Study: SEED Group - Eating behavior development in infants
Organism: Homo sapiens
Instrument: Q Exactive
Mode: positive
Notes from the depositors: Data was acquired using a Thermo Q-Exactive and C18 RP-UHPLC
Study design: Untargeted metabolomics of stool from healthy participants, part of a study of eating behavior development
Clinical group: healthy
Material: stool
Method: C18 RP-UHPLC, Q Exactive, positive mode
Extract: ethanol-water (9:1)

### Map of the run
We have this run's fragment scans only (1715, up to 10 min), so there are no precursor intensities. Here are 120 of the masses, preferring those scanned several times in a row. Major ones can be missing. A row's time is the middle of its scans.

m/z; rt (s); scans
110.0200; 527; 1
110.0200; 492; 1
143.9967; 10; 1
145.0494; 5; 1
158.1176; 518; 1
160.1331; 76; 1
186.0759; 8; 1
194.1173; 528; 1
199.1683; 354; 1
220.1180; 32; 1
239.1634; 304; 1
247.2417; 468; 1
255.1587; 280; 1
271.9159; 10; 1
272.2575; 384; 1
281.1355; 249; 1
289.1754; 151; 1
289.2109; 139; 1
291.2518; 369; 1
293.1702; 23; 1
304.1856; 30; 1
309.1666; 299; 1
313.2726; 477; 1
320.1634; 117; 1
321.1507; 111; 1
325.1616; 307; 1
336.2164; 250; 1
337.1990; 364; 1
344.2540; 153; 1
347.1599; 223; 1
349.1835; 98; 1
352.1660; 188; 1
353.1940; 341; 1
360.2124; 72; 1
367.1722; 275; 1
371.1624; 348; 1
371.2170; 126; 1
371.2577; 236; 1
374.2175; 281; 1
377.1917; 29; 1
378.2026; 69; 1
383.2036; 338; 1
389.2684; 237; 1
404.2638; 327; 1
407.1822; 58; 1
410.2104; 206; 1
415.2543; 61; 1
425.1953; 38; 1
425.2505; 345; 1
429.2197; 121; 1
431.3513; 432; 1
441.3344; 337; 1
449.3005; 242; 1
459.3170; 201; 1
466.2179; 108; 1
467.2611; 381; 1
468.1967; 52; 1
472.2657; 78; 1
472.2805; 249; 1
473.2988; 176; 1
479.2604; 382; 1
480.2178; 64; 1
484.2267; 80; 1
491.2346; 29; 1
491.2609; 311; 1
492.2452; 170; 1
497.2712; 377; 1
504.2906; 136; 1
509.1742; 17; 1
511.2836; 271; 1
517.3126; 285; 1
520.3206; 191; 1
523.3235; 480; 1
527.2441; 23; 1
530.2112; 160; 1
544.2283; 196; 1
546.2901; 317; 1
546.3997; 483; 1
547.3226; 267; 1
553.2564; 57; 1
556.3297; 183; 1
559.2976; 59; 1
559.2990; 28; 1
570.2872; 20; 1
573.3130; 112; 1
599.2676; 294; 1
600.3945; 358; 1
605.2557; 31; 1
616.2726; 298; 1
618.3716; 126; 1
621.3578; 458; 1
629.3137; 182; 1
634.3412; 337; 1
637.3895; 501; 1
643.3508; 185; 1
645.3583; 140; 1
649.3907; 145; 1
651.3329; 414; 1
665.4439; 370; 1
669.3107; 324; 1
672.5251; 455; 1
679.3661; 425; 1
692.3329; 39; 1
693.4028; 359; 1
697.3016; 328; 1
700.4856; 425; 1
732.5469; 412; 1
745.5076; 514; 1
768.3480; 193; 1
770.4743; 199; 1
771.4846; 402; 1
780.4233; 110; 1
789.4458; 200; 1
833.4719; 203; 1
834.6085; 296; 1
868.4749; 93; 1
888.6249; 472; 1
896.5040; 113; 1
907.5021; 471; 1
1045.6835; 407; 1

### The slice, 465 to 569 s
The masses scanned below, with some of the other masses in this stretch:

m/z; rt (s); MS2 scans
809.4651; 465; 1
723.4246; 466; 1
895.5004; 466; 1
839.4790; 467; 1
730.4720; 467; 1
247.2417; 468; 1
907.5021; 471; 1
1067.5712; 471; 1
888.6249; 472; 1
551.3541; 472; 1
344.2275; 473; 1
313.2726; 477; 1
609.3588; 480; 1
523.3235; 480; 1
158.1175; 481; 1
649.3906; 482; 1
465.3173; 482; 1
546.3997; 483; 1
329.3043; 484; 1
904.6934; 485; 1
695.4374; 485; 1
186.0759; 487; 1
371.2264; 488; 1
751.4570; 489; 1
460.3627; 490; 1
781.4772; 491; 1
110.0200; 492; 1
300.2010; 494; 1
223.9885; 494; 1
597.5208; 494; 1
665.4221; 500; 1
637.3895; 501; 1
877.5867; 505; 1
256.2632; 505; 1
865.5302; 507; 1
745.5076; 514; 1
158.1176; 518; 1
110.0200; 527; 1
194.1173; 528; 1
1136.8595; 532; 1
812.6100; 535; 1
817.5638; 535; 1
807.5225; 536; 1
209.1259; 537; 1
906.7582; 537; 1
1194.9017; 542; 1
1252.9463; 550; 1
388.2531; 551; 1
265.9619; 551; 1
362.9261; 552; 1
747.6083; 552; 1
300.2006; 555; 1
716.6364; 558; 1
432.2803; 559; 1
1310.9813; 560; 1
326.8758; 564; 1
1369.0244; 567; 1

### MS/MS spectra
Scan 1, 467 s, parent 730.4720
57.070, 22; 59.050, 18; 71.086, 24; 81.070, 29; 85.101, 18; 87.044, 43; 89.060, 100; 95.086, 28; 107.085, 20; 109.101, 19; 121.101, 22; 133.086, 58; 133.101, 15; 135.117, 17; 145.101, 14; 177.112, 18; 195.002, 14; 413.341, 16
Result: Ion formula probably C38H68NO12+.
Peak assignments: m/z 57.070 C4H9+ | m/z 59.050 C3H7O+ | m/z 71.086 C5H11+ | m/z 81.070 C6H9+ | m/z 85.101 C6H13+ | m/z 87.044 C4H7O2+ | m/z 89.060 C4H9O2+ | m/z 95.086 C7H11+ | m/z 107.085 C8H11+ | m/z 109.101 C8H13+ | m/z 121.101 C9H13+ | m/z 133.086 C6H13O3+ | m/z 133.101 C10H13+ | m/z 135.117 C10H15+ | m/z 145.101 C11H13+ | m/z 177.112 C8H17O4+ | m/z 413.341 C28H45O2+

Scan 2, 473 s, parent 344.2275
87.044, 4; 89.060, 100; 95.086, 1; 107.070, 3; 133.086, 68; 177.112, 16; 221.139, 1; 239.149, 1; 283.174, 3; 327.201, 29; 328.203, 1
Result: C14H30O8, seen as [M+NH4]+; assigned to heptaethylene glycol, OCCOCCOCCOCCOCCOCCOCCO. Class: Organooxygen compounds.
Peak assignments: m/z 89.060 C4H9O2+ (piece *CCOCCO) | m/z 133.086 C6H13O3+ (piece *CCOCCOCCO) | m/z 177.112 C8H17O4+ (piece *CCOCCOCCOCCO) | m/z 327.201 C14H31O8+ loss of NH3
Candidates for C14H30O8 [M+NH4]+, with the chance of each: 96% heptaethylene glycol, OCCOCCOCCOCCOCCOCCOCCO | 4% not listed

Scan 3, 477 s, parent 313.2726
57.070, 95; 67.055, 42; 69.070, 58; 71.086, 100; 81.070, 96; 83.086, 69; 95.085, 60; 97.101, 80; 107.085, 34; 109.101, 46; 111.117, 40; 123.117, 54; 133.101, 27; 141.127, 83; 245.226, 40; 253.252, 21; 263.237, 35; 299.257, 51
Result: Ion formula C19H37O3+; adduct and structure open. Class: Fatty Acyls.
Peak assignments: m/z 57.070 C4H9+ | m/z 67.055 C5H7+ | m/z 69.070 C5H9+ | m/z 71.086 C5H11+ | m/z 81.070 C6H9+ | m/z 83.086 C6H11+ | m/z 95.085 C7H11+ | m/z 97.101 C7H13+ | m/z 107.085 C8H11+ | m/z 109.101 C8H13+ | m/z 111.117 C8H15+ | m/z 123.117 C9H15+ | m/z 133.101 C10H13+ | m/z 141.127 C9H17O+ | m/z 245.226 C18H29+ | m/z 253.252 C17H33O+ loss of C2H4O2 | m/z 263.237 C18H31O+ | m/z 299.257 C18H35O3+ loss of CH2

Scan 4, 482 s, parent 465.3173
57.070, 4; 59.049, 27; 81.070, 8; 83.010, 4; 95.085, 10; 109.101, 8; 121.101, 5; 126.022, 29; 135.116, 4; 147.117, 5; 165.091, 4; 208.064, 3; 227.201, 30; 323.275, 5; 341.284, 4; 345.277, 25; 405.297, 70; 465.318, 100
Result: Likely formula C25H46O6 ([M+Na]+, ion C25H46NaO6+).
Peak assignments: m/z 57.070 C4H9+ | m/z 59.049 C3H7O+ | m/z 81.070 C6H9+ | m/z 83.010 C2H4NaO2+ | m/z 95.085 C7H11+ | m/z 109.101 C8H13+ | m/z 121.101 C9H13+ | m/z 135.116 C10H15+ | m/z 147.117 C11H15+ | m/z 165.091 C10H13O2+ | m/z 227.201 C14H27O2+ | m/z 323.275 C24H35+ | m/z 341.284 C24H37O+ | m/z 345.277 C21H38NaO2+ | m/z 405.297 C23H42NaO4+ loss of C2H4O2 | m/z 465.318 C25H46NaO6+ (precursor)

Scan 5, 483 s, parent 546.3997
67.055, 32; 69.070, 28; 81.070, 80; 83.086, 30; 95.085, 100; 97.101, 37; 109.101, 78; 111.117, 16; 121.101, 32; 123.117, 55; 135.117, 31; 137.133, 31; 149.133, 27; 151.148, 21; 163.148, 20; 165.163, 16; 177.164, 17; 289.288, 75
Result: Likely formula C29H52O8 ([M+NH4]+, ion C29H56NO8+).
Peak assignments: m/z 67.055 C5H7+ | m/z 69.070 C5H9+ | m/z 81.070 C6H9+ | m/z 83.086 C6H11+ | m/z 95.085 C7H11+ | m/z 97.101 C7H13+ | m/z 109.101 C8H13+ | m/z 111.117 C8H15+ | m/z 121.101 C9H13+ | m/z 123.117 C9H15+ | m/z 135.117 C10H15+ | m/z 137.133 C10H17+ | m/z 149.133 C11H17+ | m/z 151.148 C11H19+ | m/z 163.148 C12H19+ | m/z 165.163 C12H21+ | m/z 177.164 C13H21+ | m/z 289.288 C21H37+

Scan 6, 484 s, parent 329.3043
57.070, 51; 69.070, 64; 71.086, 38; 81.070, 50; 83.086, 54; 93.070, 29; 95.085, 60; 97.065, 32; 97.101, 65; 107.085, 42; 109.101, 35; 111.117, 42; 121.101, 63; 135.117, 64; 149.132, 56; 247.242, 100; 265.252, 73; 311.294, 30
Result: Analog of MG 18:1; mass difference -27.9949, -CO. Formula C20H40O3, [M+H]+.
Peak assignments: m/z 57.070 C4H9+ | m/z 69.070 C5H9+ | m/z 71.086 C5H11+ | m/z 81.070 C6H9+ | m/z 83.086 C6H11+ | m/z 93.070 C7H9+ | m/z 95.085 C7H11+ | m/z 97.065 C6H9O+ | m/z 97.101 C7H13+ | m/z 107.085 C8H11+ | m/z 109.101 C8H13+ | m/z 111.117 C8H15+ | m/z 121.101 C9H13+ | m/z 135.117 C10H15+ | m/z 149.132 C11H17+ | m/z 247.242 C18H31+ | m/z 265.252 C18H33O+ | m/z 311.294 C20H39O2+ loss of H2O

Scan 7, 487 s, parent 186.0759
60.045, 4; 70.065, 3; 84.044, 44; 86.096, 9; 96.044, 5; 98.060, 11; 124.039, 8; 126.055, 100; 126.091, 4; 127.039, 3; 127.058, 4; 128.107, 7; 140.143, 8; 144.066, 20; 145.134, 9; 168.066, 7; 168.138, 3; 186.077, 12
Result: Ion formula C8H12NO4+; adduct and structure open.
Peak assignments: m/z 60.045 C2H6NO+ | m/z 84.044 C4H6NO+ | m/z 86.096 C5H12N+ loss of C3O4 | m/z 96.044 C5H6NO+ loss of C3H6O3 | m/z 98.060 C5H8NO+ loss of C3H4O3 | m/z 124.039 C6H6NO2+ loss of C2H6O2 | m/z 126.055 C6H8NO2+ loss of C2H4O2 | m/z 144.066 C6H10NO3+ loss of C2H2O | m/z 168.066 C8H10NO3+ loss of H2O | m/z 186.077 C8H12NO4+ (precursor)
Candidates, with the chance of each: 6% CC(=O)NC1C2OCC(O2)C(O)C1O as [M+H-H2O]+ | 5% N-acetylglucosamine, CC(=O)NC1C(O)OC(CO)C(O)C1O as [M+H-2H2O]+ | 3% CC(=O)NC1=CC(O)C(CO)OC1O as [M+H-H2O]+ | 86% not listed

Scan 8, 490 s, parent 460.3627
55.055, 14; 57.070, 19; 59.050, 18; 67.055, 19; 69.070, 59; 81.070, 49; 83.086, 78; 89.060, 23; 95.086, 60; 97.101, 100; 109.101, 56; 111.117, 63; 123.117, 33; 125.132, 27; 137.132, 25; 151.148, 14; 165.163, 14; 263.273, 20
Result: Likely formula C25H46O6 ([M+NH4]+, ion C25H50NO6+).
Peak assignments: m/z 55.055 C4H7+ | m/z 57.070 C4H9+ | m/z 59.050 C3H7O+ | m/z 67.055 C5H7+ | m/z 69.070 C5H9+ | m/z 81.070 C6H9+ | m/z 83.086 C6H11+ | m/z 95.086 C7H11+ | m/z 97.101 C7H13+ | m/z 109.101 C8H13+ | m/z 111.117 C8H15+ | m/z 123.117 C9H15+ | m/z 125.132 C9H17+ | m/z 137.132 C10H17+ | m/z 151.148 C11H19+ | m/z 165.163 C12H21+ | m/z 263.273 C19H35+

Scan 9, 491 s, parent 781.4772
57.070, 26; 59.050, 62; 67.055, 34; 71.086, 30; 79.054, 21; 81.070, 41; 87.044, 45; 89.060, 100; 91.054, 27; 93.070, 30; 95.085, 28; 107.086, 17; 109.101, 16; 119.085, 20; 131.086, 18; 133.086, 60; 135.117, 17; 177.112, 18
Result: Small ions: 135.117 C10H15+, 131.086 C10H11+, 119.085 C9H11+, 109.101 C8H13+, 107.086 C8H11+, 95.085 C7H11+, 93.070 C7H9+, 91.054 C7H7+, 89.060 C4H9O2+, 87.044 C4H7O2+, 81.070 C6H9+, 79.054 C6H7+, 71.086 C5H11+, 67.055 C5H7+, 59.050 C3H7O+, 57.070 C4H9+. Possible markers: 91.054 (benzyl or tropylium), 89.060 (polyethylene glycol unit).

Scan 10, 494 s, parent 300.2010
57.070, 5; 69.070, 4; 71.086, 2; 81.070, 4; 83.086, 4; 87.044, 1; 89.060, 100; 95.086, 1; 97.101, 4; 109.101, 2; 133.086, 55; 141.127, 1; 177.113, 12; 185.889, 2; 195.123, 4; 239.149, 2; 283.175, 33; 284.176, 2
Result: C12H26O7, seen as [M+NH4]+; assigned to Hexaethylene glycol, OCCOCCOCCOCCOCCOCCO.
Peak assignments: m/z 57.070 C4H9+ | m/z 81.070 C6H9+ | m/z 83.086 C6H11+ | m/z 89.060 C4H9O2+ (piece *CCOCCO) | m/z 97.101 C7H13+ | m/z 133.086 C6H13O3+ (piece *CCOCCOCCO) | m/z 283.175 C12H27O7+ loss of NH3
Candidates for C12H26O7 [M+NH4]+, with the chance of each: 93% Hexaethylene glycol, OCCOCCOCCOCCOCCOCCO | 7% not listed

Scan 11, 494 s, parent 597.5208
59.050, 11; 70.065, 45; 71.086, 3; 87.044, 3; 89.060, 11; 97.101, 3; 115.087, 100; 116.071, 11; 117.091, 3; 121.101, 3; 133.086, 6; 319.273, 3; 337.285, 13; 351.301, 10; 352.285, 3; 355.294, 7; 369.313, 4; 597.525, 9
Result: Likely formula C35H68N2O5 ([M+H]+, ion C35H69N2O5+).
Peak assignments: m/z 59.050 C3H7O+ | m/z 70.065 C4H8N+ | m/z 115.087 C5H11N2O+ | m/z 116.071 C5H10NO2+ | m/z 337.285 C20H37N2O2+ | m/z 351.301 C21H39N2O2+ | m/z 355.294 C20H39N2O3+ | m/z 597.525 C35H69N2O5+ (precursor)
Candidates for C35H68N2O5 [M+H]+, with the chance of each: 10% CCCCCCCCCCCCC(CC(=O)NC(CCCN)C(=O)O)OC(=O)CCCCCCCCCCCC(C)C (in silico) | 5% CC(C)CCCCCCCCCCCC(=O)OC(CCCCCCCCCC(C)C)CC(=O)NC(CCCN)C(=O)O (in silico) | 3% CCCCCCCCCCCCCCC(=O)OC(CCCCCCC)CCCCCCC(=O)NC(CCCN)C(=O)O | 3% 5-amino-2-(9-undecanoyloxynonadecanoylamino)pentanoic acid, CCCCCCCCCCC(=O)OC(CCCCCCCCCC)CCCCCCCC(=O)NC(CCCN)C(=O)O | 79% not listed

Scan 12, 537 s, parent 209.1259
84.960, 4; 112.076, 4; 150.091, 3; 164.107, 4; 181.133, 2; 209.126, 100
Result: Ion formula C9H18N2NaO2+; adduct and structure open. Another ion of the same compound would help confirm this.

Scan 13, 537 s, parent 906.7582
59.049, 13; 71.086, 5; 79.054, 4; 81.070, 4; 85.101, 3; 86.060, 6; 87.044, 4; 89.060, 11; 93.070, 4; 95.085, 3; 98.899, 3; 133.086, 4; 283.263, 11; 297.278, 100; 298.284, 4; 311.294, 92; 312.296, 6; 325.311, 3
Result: Small ions: 89.060 C4H9O2+, 86.060 C4H8NO+, 71.086 C5H11+, 59.049 C3H7O+.

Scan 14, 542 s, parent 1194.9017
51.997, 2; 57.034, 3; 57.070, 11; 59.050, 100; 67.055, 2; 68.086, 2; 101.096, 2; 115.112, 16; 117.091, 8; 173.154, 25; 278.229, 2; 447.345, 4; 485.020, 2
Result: Small ions: 117.091 C6H13O2+, 115.112 C7H15O+, 59.050 C3H7O+, 57.070 C4H9+.

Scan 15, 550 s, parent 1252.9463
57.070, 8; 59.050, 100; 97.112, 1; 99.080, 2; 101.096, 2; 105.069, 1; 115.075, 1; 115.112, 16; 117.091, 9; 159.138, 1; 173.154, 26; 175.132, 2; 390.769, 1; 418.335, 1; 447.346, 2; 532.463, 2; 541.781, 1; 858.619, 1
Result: Small ions: 117.091 C6H13O2+, 115.112 C7H15O+, 59.050 C3H7O+, 57.070 C4H9+.

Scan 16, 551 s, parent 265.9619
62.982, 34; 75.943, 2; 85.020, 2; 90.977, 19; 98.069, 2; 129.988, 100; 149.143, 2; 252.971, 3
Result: Reads as inorganic or metal-containing ion.

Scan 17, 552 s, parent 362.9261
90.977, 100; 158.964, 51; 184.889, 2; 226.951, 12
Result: Reads as salt cluster ion.

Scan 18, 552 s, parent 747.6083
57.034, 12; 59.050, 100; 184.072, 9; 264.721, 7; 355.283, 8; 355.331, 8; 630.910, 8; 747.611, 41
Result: Small ions: 59.050 C3H7O+, 57.034 C3H5O+.

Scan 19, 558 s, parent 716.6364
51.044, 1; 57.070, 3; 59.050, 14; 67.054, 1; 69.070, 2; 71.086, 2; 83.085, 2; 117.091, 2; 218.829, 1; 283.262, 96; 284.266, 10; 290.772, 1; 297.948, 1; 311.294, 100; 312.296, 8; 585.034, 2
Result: [M+NH4]+ of C42H82O7; a weak lead is CCCCCCCCCCCCCCCCCC(=O)OCCOCCOCCOCCOC(=O)CCCCCCCCCCCCCCC or something close to it. Class: Glycerolipids.
Peak assignments: m/z 59.050 C3H7O+ | m/z 283.262 C18H35O2+ | m/z 311.294 C20H39O2+
Candidates for C42H82O7 [M+NH4]+, with the chance of each: 46% CCCCCCCCCCCCCCCCCC(=O)OCCOCCOCCOCCOC(=O)CCCCCCCCCCCCCCC | 54% not listed

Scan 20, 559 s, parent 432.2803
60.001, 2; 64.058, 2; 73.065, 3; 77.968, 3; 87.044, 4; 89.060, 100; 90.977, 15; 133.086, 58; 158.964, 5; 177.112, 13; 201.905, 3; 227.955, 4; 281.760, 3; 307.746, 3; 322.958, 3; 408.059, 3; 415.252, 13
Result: Likely Nonaethylene glycol, OCCOCCOCCOCCOCCOCCOCCOCCOCCO (C18H38O10, [M+NH4]+).
Peak assignments: m/z 89.060 C4H9O2+ (piece *CCOCCO) | m/z 133.086 C6H13O3+ (piece *CCOCCOCCO) | m/z 177.112 C8H17O4+ (piece *CCOCCOCCOCCO) | m/z 415.252 C18H39O10+ loss of NH3
Candidates for C18H38O10 [M+NH4]+, with the chance of each: 85% Nonaethylene glycol, OCCOCCOCCOCCOCCOCCOCCOCCOCCO | 15% not listed

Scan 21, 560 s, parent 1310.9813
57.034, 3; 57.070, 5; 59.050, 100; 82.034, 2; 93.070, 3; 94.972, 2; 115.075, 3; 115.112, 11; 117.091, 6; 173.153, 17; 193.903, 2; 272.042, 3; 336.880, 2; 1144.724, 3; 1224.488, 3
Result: Small ions: 117.091 C6H13O2+, 59.050 C3H7O+, 57.070 C4H9+.

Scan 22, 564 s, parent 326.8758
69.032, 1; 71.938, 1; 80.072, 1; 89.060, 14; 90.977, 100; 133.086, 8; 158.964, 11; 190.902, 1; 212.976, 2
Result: Reads as inorganic or metal-containing ion.

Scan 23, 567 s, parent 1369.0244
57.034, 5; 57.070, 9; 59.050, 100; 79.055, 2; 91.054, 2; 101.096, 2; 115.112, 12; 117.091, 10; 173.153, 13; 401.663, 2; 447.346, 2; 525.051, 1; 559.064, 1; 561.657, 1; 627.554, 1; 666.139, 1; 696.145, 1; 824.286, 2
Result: Small ions: 117.091 C6H13O2+, 115.112 C7H15O+, 59.050 C3H7O+, 57.070 C4H9+.

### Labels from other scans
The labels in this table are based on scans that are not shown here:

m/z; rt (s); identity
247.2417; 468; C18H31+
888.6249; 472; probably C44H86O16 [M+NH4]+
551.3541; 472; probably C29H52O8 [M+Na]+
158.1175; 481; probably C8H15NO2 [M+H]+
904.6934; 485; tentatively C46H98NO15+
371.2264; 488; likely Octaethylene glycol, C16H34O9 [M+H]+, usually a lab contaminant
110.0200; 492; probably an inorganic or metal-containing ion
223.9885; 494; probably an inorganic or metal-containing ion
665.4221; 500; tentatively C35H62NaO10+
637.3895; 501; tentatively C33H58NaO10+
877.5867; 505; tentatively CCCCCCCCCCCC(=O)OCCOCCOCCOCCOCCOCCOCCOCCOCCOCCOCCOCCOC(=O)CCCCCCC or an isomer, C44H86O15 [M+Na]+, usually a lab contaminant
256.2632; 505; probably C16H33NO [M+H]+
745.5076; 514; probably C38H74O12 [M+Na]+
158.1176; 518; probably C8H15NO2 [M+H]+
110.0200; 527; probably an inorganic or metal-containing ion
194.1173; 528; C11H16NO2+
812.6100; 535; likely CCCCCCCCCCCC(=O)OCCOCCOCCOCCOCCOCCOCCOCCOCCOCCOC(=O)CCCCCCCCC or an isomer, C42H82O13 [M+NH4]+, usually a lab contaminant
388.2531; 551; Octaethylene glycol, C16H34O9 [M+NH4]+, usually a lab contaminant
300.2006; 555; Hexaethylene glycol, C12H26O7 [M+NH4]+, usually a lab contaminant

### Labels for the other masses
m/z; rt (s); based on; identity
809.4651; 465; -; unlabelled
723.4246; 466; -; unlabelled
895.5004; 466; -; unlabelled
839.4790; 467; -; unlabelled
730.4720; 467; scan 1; tentatively C38H68NO12+
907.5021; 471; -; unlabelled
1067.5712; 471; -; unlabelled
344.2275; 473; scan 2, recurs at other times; heptaethylene glycol, C14H30O8 [M+NH4]+, usually a lab contaminant (perhaps background, or a peak's tail)
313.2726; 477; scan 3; C19H37O3+
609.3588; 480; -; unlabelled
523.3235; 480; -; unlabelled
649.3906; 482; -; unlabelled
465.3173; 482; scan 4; probably C25H46O6 [M+Na]+
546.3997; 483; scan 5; probably C29H52O8 [M+NH4]+
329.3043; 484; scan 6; probably C20H40O3 [M+H]+
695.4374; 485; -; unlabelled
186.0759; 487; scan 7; C8H12NO4+
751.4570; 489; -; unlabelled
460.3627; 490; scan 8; probably C25H46O6 [M+NH4]+
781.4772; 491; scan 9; unlabelled
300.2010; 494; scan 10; Hexaethylene glycol, C12H26O7 [M+NH4]+, usually a lab contaminant
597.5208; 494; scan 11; probably C35H68N2O5 [M+H]+
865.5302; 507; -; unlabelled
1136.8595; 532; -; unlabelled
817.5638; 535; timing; probably [M+Na]+ of the molecule that gives 812.6100 (C42H82O13), usually a lab contaminant
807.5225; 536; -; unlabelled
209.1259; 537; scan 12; probably C9H18N2NaO2+
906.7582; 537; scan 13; unlabelled
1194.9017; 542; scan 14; unlabelled
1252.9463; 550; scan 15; unlabelled
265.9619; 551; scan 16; probably an inorganic or metal-containing ion
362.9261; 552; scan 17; probably a salt cluster ion
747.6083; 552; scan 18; unlabelled
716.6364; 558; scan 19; tentatively CCCCCCCCCCCCCCCCCC(=O)OCCOCCOCCOCCOC(=O)CCCCCCCCCCCCCCC or an isomer, C42H82O7 [M+NH4]+, usually a lab contaminant
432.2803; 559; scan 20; likely Nonaethylene glycol, C18H38O10 [M+NH4]+, usually a lab contaminant
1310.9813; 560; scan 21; unlabelled
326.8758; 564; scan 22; probably an inorganic or metal-containing ion
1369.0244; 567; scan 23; unlabelled

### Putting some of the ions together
- At 535 s, 2 masses probably come from one molecule, likely CCCCCCCCCCCC(=O)OCCOCCOCCOCCOCCOCCOCCOCCOCCOCCOC(=O)CCCCCCCCC or an isomer (C42H82O13), usually a lab contaminant: 812.6100 [M+NH4]+ and 817.5638 [M+Na]+.